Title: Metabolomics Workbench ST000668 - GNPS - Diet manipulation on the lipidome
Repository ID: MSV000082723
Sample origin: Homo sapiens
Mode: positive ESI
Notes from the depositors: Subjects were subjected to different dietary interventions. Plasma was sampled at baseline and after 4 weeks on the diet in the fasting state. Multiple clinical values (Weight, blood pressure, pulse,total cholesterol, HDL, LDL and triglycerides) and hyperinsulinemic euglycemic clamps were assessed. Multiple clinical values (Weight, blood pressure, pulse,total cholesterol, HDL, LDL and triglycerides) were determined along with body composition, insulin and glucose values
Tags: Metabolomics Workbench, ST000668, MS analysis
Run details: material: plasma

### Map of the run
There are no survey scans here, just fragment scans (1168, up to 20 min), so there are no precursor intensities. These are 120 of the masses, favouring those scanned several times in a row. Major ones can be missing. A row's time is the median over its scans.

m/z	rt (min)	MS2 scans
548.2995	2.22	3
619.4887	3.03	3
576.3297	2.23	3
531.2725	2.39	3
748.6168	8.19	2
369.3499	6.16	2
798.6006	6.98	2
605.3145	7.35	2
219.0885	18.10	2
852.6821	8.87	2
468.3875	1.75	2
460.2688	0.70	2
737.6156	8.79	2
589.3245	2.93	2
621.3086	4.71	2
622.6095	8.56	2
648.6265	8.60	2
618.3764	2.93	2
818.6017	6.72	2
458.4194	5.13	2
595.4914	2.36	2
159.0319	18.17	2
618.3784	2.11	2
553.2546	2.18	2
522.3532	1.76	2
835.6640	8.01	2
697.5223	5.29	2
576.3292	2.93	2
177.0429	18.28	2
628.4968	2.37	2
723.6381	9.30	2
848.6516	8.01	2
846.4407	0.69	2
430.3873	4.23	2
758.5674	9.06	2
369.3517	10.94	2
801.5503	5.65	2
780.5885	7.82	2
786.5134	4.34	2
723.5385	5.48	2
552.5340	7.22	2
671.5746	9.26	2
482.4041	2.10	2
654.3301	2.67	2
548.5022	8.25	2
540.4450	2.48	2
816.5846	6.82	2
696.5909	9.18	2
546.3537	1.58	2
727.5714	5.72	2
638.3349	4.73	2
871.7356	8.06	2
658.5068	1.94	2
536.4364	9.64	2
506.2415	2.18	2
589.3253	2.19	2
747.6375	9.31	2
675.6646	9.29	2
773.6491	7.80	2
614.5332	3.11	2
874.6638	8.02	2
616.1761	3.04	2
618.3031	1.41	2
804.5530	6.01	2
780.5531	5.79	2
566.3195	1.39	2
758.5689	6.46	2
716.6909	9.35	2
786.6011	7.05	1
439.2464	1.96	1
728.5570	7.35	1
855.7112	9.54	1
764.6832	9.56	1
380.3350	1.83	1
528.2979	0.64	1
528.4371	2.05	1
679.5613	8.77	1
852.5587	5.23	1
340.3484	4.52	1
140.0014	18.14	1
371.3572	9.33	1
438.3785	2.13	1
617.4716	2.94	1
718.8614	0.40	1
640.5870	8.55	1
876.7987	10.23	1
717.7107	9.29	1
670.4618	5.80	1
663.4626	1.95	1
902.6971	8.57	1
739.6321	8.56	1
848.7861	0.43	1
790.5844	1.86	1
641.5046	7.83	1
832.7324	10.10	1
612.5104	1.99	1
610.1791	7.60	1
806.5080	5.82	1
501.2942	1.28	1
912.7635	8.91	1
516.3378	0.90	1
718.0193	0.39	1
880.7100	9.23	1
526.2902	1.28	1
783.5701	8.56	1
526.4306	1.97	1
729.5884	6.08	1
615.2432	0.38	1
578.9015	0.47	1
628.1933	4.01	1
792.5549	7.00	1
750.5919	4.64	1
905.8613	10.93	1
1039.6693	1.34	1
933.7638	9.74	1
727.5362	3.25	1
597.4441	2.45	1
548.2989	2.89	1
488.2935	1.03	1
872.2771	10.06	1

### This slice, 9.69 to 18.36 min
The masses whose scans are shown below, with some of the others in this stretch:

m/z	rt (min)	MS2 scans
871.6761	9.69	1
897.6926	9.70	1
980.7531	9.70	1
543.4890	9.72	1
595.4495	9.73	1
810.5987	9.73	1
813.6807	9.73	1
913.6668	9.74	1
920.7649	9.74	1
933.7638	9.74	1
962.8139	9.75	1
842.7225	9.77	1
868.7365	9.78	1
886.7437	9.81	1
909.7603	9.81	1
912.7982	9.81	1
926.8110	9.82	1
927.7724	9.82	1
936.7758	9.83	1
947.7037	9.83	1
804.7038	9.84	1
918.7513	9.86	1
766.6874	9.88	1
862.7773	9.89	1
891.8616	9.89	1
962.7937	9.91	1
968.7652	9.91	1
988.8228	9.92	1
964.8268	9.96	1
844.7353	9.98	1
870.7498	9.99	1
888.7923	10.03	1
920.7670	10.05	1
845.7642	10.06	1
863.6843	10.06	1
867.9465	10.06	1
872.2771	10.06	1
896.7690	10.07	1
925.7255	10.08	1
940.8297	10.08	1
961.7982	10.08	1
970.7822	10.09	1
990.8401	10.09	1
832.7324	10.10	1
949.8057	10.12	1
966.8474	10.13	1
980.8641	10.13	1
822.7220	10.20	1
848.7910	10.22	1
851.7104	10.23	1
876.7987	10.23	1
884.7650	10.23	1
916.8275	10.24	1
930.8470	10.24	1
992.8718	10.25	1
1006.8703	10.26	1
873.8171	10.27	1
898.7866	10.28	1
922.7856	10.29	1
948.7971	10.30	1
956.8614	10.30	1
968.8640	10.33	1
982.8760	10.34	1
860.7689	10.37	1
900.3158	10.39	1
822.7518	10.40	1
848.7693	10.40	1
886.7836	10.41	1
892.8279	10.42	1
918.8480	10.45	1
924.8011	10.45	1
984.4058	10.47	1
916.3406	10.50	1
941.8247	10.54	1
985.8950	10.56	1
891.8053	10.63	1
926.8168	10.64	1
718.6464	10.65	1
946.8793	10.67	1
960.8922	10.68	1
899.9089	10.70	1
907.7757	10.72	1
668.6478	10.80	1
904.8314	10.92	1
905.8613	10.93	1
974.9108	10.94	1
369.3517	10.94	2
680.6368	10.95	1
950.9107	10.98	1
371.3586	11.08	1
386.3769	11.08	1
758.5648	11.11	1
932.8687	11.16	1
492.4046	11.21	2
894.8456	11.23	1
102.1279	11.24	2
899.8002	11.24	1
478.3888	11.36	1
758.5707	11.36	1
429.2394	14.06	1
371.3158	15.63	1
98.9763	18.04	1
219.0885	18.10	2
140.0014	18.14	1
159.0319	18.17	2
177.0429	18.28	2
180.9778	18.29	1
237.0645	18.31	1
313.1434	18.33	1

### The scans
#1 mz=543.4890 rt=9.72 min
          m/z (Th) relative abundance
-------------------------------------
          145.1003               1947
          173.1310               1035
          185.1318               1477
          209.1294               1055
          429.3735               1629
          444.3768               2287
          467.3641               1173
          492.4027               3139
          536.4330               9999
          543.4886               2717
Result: No annotation.

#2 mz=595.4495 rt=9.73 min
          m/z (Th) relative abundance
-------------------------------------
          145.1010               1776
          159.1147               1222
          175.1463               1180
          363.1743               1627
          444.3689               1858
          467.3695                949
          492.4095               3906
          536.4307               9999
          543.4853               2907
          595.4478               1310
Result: By mass alone: 145.1010 C11H13+.

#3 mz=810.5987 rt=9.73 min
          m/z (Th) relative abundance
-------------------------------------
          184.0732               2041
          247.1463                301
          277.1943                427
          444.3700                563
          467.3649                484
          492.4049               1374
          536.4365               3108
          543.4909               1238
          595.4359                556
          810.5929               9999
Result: PC 38:4, C46H84NO8P, [M+H]+; phosphatidylcholine by its class-specific fragments.
Peak assignments: 810.5929 C46H85NO8P+ (precursor); 595.4359 C31H64O8P+; 543.4909 C33H68O3P+; 492.4049 C30H54NO4+; 467.3649 C28H52O3P+; 444.3700 C25H50NO5+; 184.0732 C5H15NO4P+

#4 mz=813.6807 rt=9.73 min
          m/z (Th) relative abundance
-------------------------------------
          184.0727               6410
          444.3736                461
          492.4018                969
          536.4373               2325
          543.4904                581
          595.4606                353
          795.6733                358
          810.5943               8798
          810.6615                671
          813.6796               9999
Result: sphingomyelin; SM 42:2;O2; C47H93N2O6P; [M+H]+. Sum composition; the individual chains are not resolved.
Peak assignments: 813.6796 C47H94N2O6P+ (precursor); 795.6733 C47H92N2O5P+ (loss of H2O); 543.4904 C33H68O3P+; 184.0727 C5H15NO4P+

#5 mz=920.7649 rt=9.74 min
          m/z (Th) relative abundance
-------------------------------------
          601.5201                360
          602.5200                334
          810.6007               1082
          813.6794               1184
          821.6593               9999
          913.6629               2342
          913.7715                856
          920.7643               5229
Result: Likely formula C59H98O6 ([M+NH4]+, ion C59H102NO6+).
Peak assignments: 920.7643 C59H102NO6+ (precursor); 821.6593 C53H89O6+ (loss of C6H13N)

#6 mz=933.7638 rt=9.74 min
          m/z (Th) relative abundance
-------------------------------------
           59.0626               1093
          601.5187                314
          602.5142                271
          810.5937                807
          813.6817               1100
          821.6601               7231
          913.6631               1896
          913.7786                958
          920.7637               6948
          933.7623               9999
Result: Ion formula probably C59H101N2O6+. This ion alone may not settle the call.
Peak assignments: 933.7623 C59H101N2O6+ (precursor); 821.6601 C53H89O6+

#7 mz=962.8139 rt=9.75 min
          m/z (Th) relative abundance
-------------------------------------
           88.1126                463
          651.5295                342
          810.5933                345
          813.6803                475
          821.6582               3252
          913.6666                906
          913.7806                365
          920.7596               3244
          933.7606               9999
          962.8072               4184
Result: Ion formula probably C62H108NO6+. This scan alone may not settle the call. Much of the strong signal is not assigned to this ion.

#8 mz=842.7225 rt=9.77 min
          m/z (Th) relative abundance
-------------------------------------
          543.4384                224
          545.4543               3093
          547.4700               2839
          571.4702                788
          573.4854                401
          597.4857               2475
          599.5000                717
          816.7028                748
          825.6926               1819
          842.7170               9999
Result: The ion is C53H96NO6+.
Peak assignments: 842.7170 C53H96NO6+ (precursor); 825.6926 C53H93O6+ (loss of NH3); 816.7028 C51H94NO6+ (loss of C2H2); 599.5000 C39H67O4+; 597.4857 C39H65O4+; 573.4854 C37H65O4+; 571.4702 C37H63O4+; 547.4700 C35H63O4+; 545.4543 C35H61O4+; 543.4384 C35H59O4+

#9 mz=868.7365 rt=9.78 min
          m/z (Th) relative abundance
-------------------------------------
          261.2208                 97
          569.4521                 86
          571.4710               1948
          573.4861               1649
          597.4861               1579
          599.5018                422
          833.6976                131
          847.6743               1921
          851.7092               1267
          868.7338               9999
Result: [M+NH4]+ of TG 52:6, C55H94O6 (rule-based lipid annotation).
Peak assignments: 868.7338 C55H98NO6+ (precursor); 851.7092 C55H95O6+ (loss of NH3); 833.6976 C55H93O5+ (loss of H2O + NH3); 599.5018 C39H67O4+; 597.4861 C39H65O4+; 573.4861 C37H65O4+; 571.4710 C37H63O4+; 569.4521 C37H61O4+; 261.2208 C18H29O+

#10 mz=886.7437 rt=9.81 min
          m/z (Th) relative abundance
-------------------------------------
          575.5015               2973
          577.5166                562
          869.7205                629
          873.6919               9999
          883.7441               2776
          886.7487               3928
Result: The ion is C55H100NO7+. This scan alone may not settle the call. Much of the strong signal is not assigned to this ion.

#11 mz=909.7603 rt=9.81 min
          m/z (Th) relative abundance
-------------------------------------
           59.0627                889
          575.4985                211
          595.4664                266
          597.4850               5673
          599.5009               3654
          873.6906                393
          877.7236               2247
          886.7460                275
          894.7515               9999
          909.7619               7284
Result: The ion is C57H101N2O6+. This ion alone may not settle the call.

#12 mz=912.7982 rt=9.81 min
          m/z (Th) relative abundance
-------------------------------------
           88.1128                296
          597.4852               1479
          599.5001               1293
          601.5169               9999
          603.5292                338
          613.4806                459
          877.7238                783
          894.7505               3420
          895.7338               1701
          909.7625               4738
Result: Likely formula C58H102O6 ([M+NH4]+, ion C58H106NO6+). Class: Glycerolipids.
Peak assignments: 613.4806 C39H65O5+; 601.5169 C39H69O4+; 599.5001 C39H67O4+; 597.4852 C39H65O4+

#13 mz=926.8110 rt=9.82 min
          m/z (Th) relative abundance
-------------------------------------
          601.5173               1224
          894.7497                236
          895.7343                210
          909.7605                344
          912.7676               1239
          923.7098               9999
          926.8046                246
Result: Ion formula probably C59H108NO6+. Much of the strong signal is not assigned to this ion.

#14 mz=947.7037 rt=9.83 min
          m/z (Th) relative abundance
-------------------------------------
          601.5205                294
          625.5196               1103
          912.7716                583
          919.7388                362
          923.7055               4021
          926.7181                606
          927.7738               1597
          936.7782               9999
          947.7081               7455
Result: Ion formula probably C61H96NaO6+. This scan alone may not settle the call.

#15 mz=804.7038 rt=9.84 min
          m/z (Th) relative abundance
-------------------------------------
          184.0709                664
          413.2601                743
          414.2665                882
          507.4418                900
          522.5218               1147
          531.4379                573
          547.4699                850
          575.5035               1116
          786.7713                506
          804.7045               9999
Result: Formula only (level 4): ion C50H94NO6+; adduct uncertain.
Peak assignments: 804.7045 C50H94NO6+ (precursor); 575.5035 C37H67O4+; 547.4699 C35H63O4+; 531.4379 C34H59O4+; 522.5218 C34H68NO2+; 507.4418 C32H59O4+

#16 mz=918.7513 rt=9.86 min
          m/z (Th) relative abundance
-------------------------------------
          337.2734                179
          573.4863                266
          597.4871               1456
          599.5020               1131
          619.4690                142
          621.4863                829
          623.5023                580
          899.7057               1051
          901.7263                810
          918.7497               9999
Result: Lipid: TG 56:9 (C59H96O6, [M+NH4]+).
Peak assignments: 918.7497 C59H100NO6+ (precursor); 901.7263 C59H97O6+ (loss of NH3); 623.5023 C41H67O4+; 621.4863 C41H65O4+; 619.4690 C41H63O4+; 599.5020 C39H67O4+; 597.4871 C39H65O4+; 573.4863 C37H65O4+; 337.2734 C21H37O3+

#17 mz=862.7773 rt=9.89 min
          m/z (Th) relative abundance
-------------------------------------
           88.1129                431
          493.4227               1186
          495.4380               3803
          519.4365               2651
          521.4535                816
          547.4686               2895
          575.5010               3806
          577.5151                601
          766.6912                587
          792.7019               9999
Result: The ion is C54H104NO6+. Class: Glycerolipids. This scan alone may not settle the call.
Peak assignments: 792.7019 C49H94NO6+ (loss of C5H10); 766.6912 C47H92NO6+ (loss of C7H12); 577.5151 C37H69O4+; 575.5010 C37H67O4+; 547.4686 C35H63O4+; 521.4535 C33H61O4+; 519.4365 C33H59O4+; 495.4380 C31H59O4+; 493.4227 C31H57O4+

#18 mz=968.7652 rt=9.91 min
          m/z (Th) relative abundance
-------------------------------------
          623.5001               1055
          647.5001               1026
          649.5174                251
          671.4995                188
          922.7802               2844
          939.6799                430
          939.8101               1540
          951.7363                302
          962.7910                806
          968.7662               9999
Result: Level 3: TG 60:12 | C63H98O6 | [M+NH4]+.
Peak assignments: 968.7662 C63H102NO6+ (precursor); 951.7363 C63H99O6+ (loss of NH3); 671.4995 C45H67O4+; 649.5174 C43H69O4+; 647.5001 C43H67O4+; 623.5001 C41H67O4+

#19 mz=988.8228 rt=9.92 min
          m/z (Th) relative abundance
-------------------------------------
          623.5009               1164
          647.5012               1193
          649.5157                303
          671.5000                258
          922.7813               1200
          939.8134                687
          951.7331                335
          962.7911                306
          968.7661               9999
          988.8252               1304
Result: Ion formula probably C64H110NO6+. Much of the strong signal is not assigned to this ion.

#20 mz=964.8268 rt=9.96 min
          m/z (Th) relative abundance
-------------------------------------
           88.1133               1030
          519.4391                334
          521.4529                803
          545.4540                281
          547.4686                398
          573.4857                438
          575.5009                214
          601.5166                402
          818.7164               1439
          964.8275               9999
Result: Ion formula probably C62H110NO6+.
Peak assignments: 964.8275 C62H110NO6+ (precursor); 818.7164 C51H96NO6+; 601.5166 C39H69O4+; 575.5009 C37H67O4+; 573.4857 C37H65O4+; 547.4686 C35H63O4+; 545.4540 C35H61O4+; 519.4391 C33H59O4+

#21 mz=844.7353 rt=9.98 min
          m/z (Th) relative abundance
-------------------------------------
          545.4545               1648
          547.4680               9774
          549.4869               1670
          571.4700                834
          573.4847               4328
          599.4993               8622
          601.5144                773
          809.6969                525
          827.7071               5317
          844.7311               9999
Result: Lipid: TG 50:4 (C53H94O6, [M+NH4]+).
Peak assignments: 844.7311 C53H98NO6+ (precursor); 827.7071 C53H95O6+ (loss of NH3); 809.6969 C53H93O5+ (loss of H2O + NH3); 601.5144 C39H69O4+; 599.4993 C39H67O4+; 573.4847 C37H65O4+; 571.4700 C37H63O4+; 549.4869 C35H65O4+; 547.4680 C35H63O4+; 545.4545 C35H61O4+

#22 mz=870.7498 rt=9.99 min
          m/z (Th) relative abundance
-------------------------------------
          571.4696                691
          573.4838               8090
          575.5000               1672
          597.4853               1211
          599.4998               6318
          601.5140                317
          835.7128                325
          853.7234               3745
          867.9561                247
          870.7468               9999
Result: [M+NH4]+ of TG 52:5, C55H96O6 (rule-based lipid annotation). Only the total of carbons and double bonds is known.
Peak assignments: 870.7468 C55H100NO6+ (precursor); 853.7234 C55H97O6+ (loss of NH3); 835.7128 C55H95O5+ (loss of H2O + NH3); 599.4998 C39H67O4+; 597.4853 C39H65O4+; 575.5000 C37H67O4+; 573.4838 C37H65O4+; 571.4696 C37H63O4+

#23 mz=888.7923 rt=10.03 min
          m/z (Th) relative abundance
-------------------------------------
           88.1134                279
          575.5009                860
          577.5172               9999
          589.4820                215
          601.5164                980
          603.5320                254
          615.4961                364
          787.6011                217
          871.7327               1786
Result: Likely formula C56H102O6 ([M+NH4]+, ion C56H106NO6+).
Peak assignments: 601.5164 C39H69O4+; 577.5172 C37H69O4+; 575.5009 C37H67O4+

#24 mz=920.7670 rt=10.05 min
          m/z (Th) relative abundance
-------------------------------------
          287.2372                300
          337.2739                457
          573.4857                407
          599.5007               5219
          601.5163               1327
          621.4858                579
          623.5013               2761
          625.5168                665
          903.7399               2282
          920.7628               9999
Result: Level 3: TG 56:8 | C59H98O6 | [M+NH4]+. Sum composition; the individual chains are not resolved.
Peak assignments: 920.7628 C59H102NO6+ (precursor); 903.7399 C59H99O6+ (loss of NH3); 625.5168 C41H69O4+; 623.5013 C41H67O4+; 621.4858 C41H65O4+; 601.5163 C39H69O4+; 599.5007 C39H67O4+; 573.4857 C37H65O4+; 337.2739 C21H37O3+; 287.2372 C20H31O+

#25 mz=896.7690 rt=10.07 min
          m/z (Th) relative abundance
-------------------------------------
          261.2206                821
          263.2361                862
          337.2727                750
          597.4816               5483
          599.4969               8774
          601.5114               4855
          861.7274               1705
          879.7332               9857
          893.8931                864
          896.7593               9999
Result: Precursor ion composition C57H102NO6+; no structure assigned.
Peak assignments: 896.7593 C57H102NO6+ (precursor); 861.7274 C57H97O5+ (loss of H2O + NH3); 597.4816 C39H65O4+; 337.2727 C21H37O3+; 263.2361 C18H31O+; 261.2206 C18H29O+

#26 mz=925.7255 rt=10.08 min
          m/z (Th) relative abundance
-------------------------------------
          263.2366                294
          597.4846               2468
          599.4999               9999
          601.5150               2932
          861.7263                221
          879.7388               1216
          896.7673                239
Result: Elutes with scan 24, and together they fit one molecule, C59H98O6, as [M+NH4]+ there and [M+Na]+ here. That would make the ion C59H98NaO6+.

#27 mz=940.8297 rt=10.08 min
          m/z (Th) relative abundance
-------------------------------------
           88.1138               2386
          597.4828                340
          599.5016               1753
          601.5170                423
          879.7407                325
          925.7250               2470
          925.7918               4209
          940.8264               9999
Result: The ion is C60H110NO6+. This scan alone may not settle the call.

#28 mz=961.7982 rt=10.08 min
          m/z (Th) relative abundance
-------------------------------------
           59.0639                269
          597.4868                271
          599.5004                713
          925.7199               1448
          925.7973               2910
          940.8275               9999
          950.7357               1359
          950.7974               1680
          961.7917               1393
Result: The ion is C61H105N2O6+. This ion alone may not settle the call. Much of the strong signal is not assigned to this ion.

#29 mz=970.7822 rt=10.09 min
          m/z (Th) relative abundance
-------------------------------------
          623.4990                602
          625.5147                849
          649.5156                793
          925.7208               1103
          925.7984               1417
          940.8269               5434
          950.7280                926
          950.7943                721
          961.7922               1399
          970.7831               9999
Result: The ion is C63H104NO6+.

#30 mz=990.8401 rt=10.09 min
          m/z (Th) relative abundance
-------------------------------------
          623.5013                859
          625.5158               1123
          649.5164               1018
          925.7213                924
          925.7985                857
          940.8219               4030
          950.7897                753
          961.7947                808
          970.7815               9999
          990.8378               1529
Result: Ion formula probably C64H112NO6+. This scan alone may not settle the call. Much of the strong signal is not assigned to this ion.

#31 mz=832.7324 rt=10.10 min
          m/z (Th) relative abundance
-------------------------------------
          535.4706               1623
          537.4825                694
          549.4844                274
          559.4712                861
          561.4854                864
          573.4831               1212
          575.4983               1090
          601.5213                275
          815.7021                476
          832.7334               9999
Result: The ion is C52H98NO6+.
Peak assignments: 832.7334 C52H98NO6+ (precursor); 601.5213 C39H69O4+; 575.4983 C37H67O4+; 573.4831 C37H65O4+; 561.4854 C36H65O4+; 559.4712 C36H63O4+; 549.4844 C35H65O4+; 537.4825 C34H65O4+; 535.4706 C34H63O4+

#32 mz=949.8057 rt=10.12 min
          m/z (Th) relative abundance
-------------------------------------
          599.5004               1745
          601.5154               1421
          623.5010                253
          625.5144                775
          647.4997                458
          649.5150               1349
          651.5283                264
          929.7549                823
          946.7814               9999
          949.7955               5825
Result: Ion formula probably C61H106NO6+. The selected precursor is its M+1 isotope peak.

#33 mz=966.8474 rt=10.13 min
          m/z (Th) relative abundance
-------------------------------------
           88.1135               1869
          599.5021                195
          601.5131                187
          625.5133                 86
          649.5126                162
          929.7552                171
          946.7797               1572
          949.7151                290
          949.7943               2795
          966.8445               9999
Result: Ion formula probably C62H112NO6+.

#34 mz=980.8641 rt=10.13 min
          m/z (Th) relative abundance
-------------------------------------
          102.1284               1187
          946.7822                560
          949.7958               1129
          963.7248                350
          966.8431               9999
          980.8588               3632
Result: Ion formula probably C63H114NO6+. This scan alone may not settle the call.
Peak assignments: 980.8588 C63H114NO6+ (precursor); 966.8431 C62H112NO6+ (loss of CH2)

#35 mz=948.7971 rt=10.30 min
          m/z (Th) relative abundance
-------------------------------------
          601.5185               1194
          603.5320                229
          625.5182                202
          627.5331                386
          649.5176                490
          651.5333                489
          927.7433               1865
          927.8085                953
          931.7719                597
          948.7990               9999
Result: Level 3: TG 58:8 | C61H102O6 | [M+NH4]+.
Peak assignments: 948.7990 C61H106NO6+ (precursor); 931.7719 C61H103O6+ (loss of NH3); 651.5333 C43H71O4+; 649.5176 C43H69O4+; 627.5331 C41H71O4+; 625.5182 C41H69O4+; 603.5320 C39H71O4+; 601.5185 C39H69O4+

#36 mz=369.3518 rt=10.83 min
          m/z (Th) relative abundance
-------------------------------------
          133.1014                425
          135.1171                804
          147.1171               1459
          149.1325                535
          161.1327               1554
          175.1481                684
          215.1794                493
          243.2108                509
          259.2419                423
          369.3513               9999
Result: The ion is C27H45+. Class: Steroids and steroid derivatives.
Peak assignments: 369.3513 C27H45+ (precursor); 259.2419 C19H31+; 243.2108 C18H27+; 215.1794 C16H23+; 175.1481 C13H19+; 161.1327 C12H17+; 149.1325 C11H17+; 147.1171 C11H15+; 135.1171 C10H15+; 133.1014 C10H13+

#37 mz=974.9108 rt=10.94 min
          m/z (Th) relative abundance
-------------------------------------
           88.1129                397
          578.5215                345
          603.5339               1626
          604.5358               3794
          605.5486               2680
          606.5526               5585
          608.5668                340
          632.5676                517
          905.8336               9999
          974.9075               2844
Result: The ion is C62H120NO6+.
Peak assignments: 974.9075 C62H120NO6+ (precursor); 605.5486 C39H73O4+; 603.5339 C39H71O4+

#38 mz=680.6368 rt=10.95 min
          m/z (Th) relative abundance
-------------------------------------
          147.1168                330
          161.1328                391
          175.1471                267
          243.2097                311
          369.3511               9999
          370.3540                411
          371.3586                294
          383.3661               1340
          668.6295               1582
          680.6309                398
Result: Lipid: CE 19:2 (C46H78O2, [M+NH4]+). Double-bond position and branching are not determined.
Peak assignments: 680.6309 C46H82NO2+ (precursor); 383.3661 C28H47+; 369.3511 C27H45+

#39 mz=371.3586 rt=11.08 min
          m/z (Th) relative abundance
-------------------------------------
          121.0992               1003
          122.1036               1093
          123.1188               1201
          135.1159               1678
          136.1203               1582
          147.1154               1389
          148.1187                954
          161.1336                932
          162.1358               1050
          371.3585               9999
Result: No confident match or formula.

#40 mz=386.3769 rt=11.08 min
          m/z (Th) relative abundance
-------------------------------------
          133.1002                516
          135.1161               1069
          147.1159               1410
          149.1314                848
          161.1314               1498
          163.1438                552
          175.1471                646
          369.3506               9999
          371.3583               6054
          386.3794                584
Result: The ion is C27H48N+.
Peak assignments: 386.3794 C27H48N+ (precursor); 369.3506 C27H45+ (loss of NH3); 175.1471 C13H19+; 161.1314 C12H17+; 149.1314 C11H17+; 147.1159 C11H15+; 135.1161 C10H15+; 133.1002 C10H13+

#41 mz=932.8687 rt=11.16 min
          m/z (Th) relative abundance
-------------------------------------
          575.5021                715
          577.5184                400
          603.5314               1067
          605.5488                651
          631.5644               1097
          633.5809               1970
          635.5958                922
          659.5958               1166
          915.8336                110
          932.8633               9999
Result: Ion formula probably C59H114NO6+.
Peak assignments: 932.8633 C59H114NO6+ (precursor); 915.8336 C59H111O6+ (loss of NH3); 659.5958 C43H79O4+; 635.5958 C41H79O4+; 633.5809 C41H77O4+; 631.5644 C41H75O4+; 605.5488 C39H73O4+; 603.5314 C39H71O4+; 577.5184 C37H69O4+; 575.5021 C37H67O4+

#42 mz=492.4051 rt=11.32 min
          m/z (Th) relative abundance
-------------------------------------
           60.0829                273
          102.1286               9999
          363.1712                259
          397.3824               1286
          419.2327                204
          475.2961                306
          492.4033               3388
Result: Ion formula probably C30H54NO4+.
Peak assignments: 492.4033 C30H54NO4+ (precursor); 397.3824 C29H49+ (loss of CH5NO4); 102.1286 C6H16N+

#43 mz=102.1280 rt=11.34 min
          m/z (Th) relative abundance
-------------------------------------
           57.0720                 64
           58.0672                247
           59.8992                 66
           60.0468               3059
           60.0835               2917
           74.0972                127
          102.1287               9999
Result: Ion formula probably C6H16N+.

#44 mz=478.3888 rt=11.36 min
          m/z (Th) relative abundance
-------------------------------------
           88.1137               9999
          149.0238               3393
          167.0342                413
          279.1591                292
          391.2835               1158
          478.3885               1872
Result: Ion formula probably C29H52NO4+. Much of the strong signal is not assigned to this ion.

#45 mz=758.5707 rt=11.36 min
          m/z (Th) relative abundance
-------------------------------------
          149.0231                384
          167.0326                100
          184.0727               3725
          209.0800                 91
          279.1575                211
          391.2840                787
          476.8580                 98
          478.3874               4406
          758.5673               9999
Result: Fragments are those of a phosphatidylcholine. Mass fits PC 34:2, C42H80NO8P, as [M+H]+. Only the total of carbons and double bonds is known.
Peak assignments: 758.5673 C42H81NO8P+ (precursor); 478.3874 C29H52NO4+; 391.2840 C24H39O4+; 279.1575 C16H23O4+; 184.0727 C5H15NO4P+; 149.0231 C8H5O3+

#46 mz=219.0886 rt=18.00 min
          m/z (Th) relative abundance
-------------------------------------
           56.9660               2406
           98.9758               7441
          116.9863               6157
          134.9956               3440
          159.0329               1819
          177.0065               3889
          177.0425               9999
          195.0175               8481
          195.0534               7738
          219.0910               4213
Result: Likely metal adduct ion.

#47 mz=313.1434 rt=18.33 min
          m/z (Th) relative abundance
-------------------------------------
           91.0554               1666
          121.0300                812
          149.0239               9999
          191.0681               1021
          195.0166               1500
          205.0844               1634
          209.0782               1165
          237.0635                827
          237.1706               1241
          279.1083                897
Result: Likely formula C19H20O4 ([M+H]+, ion C19H21O4+).
Peak assignments: 205.0844 C12H13O3+; 149.0239 C8H5O3+; 91.0554 C7H7+
Ranked candidates for C19H20O4 [M+H]+: Benzyl butyl phthalate, CCCCOC(=O)c1ccccc1C(=O)OCc1ccccc1, p=11%; none of these, p=89%

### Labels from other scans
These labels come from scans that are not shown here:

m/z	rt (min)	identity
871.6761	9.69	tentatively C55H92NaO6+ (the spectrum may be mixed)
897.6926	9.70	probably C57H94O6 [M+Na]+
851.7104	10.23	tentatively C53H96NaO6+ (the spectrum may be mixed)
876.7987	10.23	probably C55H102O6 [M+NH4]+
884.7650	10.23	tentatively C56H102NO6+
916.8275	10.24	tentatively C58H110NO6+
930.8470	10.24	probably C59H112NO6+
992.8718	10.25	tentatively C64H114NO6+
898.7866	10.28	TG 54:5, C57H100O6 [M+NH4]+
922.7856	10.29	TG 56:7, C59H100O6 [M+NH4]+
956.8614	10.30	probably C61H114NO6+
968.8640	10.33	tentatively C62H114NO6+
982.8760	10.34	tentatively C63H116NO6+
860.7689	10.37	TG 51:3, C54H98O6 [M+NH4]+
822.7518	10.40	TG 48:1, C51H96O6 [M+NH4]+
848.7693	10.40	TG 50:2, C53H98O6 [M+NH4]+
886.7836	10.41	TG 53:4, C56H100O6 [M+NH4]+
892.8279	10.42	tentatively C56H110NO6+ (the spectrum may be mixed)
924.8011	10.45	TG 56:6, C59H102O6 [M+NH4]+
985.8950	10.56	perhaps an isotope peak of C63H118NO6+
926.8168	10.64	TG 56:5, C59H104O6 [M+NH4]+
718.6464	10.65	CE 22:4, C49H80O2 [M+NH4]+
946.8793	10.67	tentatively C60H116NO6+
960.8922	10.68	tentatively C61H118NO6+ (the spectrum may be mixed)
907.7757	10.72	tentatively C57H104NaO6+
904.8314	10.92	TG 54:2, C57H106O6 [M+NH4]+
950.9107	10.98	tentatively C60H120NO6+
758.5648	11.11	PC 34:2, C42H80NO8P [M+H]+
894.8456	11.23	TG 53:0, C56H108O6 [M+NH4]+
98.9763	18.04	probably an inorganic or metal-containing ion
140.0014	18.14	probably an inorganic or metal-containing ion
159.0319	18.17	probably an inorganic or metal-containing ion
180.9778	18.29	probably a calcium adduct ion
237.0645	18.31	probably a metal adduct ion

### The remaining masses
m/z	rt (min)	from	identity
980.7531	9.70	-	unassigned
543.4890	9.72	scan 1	unassigned
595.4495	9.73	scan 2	unassigned
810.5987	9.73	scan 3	PC 38:4, C46H84NO8P [M+H]+
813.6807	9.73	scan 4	SM 42:2;O2, C47H93N2O6P [M+H]+
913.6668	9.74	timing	probably [M+K]+ of the molecule that gives 897.6926 (C57H94O6)
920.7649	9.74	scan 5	probably C59H98O6 [M+NH4]+
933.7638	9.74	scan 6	tentatively C59H101N2O6+
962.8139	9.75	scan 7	tentatively C62H108NO6+ (the spectrum may be mixed)
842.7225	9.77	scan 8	C53H96NO6+
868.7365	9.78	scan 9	TG 52:6, C55H94O6 [M+NH4]+
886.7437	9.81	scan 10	probably C55H100NO7+ (the spectrum may be mixed)
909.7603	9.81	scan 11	probably C57H101N2O6+
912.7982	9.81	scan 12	probably C58H102O6 [M+NH4]+
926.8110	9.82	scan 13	tentatively C59H108NO6+ (the spectrum may be mixed)
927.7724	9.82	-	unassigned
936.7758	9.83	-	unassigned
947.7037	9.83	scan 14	tentatively C61H96NaO6+
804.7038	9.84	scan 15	C50H94NO6+
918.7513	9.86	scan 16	TG 56:9, C59H96O6 [M+NH4]+
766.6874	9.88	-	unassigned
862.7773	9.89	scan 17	probably C54H104NO6+
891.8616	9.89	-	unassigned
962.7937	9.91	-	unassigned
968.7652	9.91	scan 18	TG 60:12, C63H98O6 [M+NH4]+
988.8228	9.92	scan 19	tentatively C64H110NO6+ (the spectrum may be mixed)
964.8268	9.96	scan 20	tentatively C62H110NO6+
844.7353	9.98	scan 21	TG 50:4, C53H94O6 [M+NH4]+
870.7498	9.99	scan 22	TG 52:5, C55H96O6 [M+NH4]+
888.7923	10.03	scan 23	probably C56H102O6 [M+NH4]+
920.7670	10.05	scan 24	TG 56:8, C59H98O6 [M+NH4]+
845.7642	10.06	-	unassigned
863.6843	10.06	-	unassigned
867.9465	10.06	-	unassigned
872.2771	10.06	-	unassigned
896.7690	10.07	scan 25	C57H102NO6+
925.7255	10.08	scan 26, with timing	probably [M+Na]+ of the molecule that gives 920.7670 (TG 56:8)
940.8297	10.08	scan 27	probably C60H110NO6+
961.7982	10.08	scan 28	probably C61H105N2O6+ (the spectrum may be mixed)
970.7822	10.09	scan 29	probably C63H104NO6+
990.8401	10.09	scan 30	tentatively C64H112NO6+ (the spectrum may be mixed)
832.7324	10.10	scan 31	C52H98NO6+
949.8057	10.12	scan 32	perhaps an isotope peak of C61H106NO6+
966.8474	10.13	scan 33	tentatively C62H112NO6+
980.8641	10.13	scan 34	tentatively C63H114NO6+
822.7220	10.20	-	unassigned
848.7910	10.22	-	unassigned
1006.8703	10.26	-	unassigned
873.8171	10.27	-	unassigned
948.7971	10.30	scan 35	TG 58:8, C61H102O6 [M+NH4]+
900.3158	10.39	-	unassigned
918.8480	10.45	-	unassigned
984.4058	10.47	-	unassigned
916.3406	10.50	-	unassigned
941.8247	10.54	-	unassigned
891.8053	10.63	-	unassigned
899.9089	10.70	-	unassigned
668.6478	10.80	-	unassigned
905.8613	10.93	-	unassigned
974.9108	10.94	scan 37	C62H120NO6+
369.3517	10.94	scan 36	C27H45+
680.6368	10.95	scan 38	CE 19:2, C46H78O2 [M+NH4]+
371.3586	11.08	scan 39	unassigned
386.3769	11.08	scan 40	C27H48N+
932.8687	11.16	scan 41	tentatively C59H114NO6+
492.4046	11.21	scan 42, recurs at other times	tentatively C30H54NO4+ (perhaps background, or a peak's tail)
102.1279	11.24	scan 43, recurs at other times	tentatively C6H16N+ (perhaps background, or a peak's tail)
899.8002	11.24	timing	probably [M+Na]+ of the molecule that gives 894.8456 (TG 53:0)
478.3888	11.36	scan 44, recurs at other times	tentatively C29H52NO4+ (the spectrum may be mixed) (perhaps background, or a peak's tail)
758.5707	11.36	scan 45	PC 34:2, C42H80NO8P [M+H]+
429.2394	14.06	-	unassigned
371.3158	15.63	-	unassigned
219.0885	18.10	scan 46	probably a metal adduct ion
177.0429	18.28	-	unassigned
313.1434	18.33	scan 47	probably C19H20O4 [M+H]+

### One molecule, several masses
- At 9.70 min, 2 masses probably come from one molecule, C57H94O6: 897.6926 [M+Na]+ and 913.6668 [M+K]+.
- At 10.05 min, 2 masses probably come from one molecule, TG 56:8 (C59H98O6): 920.7670 [M+NH4]+ and 925.7255 [M+Na]+.
- At 11.23 min, 2 masses probably come from one molecule, TG 53:0 (C56H108O6): 894.8456 [M+NH4]+ and 899.8002 [M+Na]+.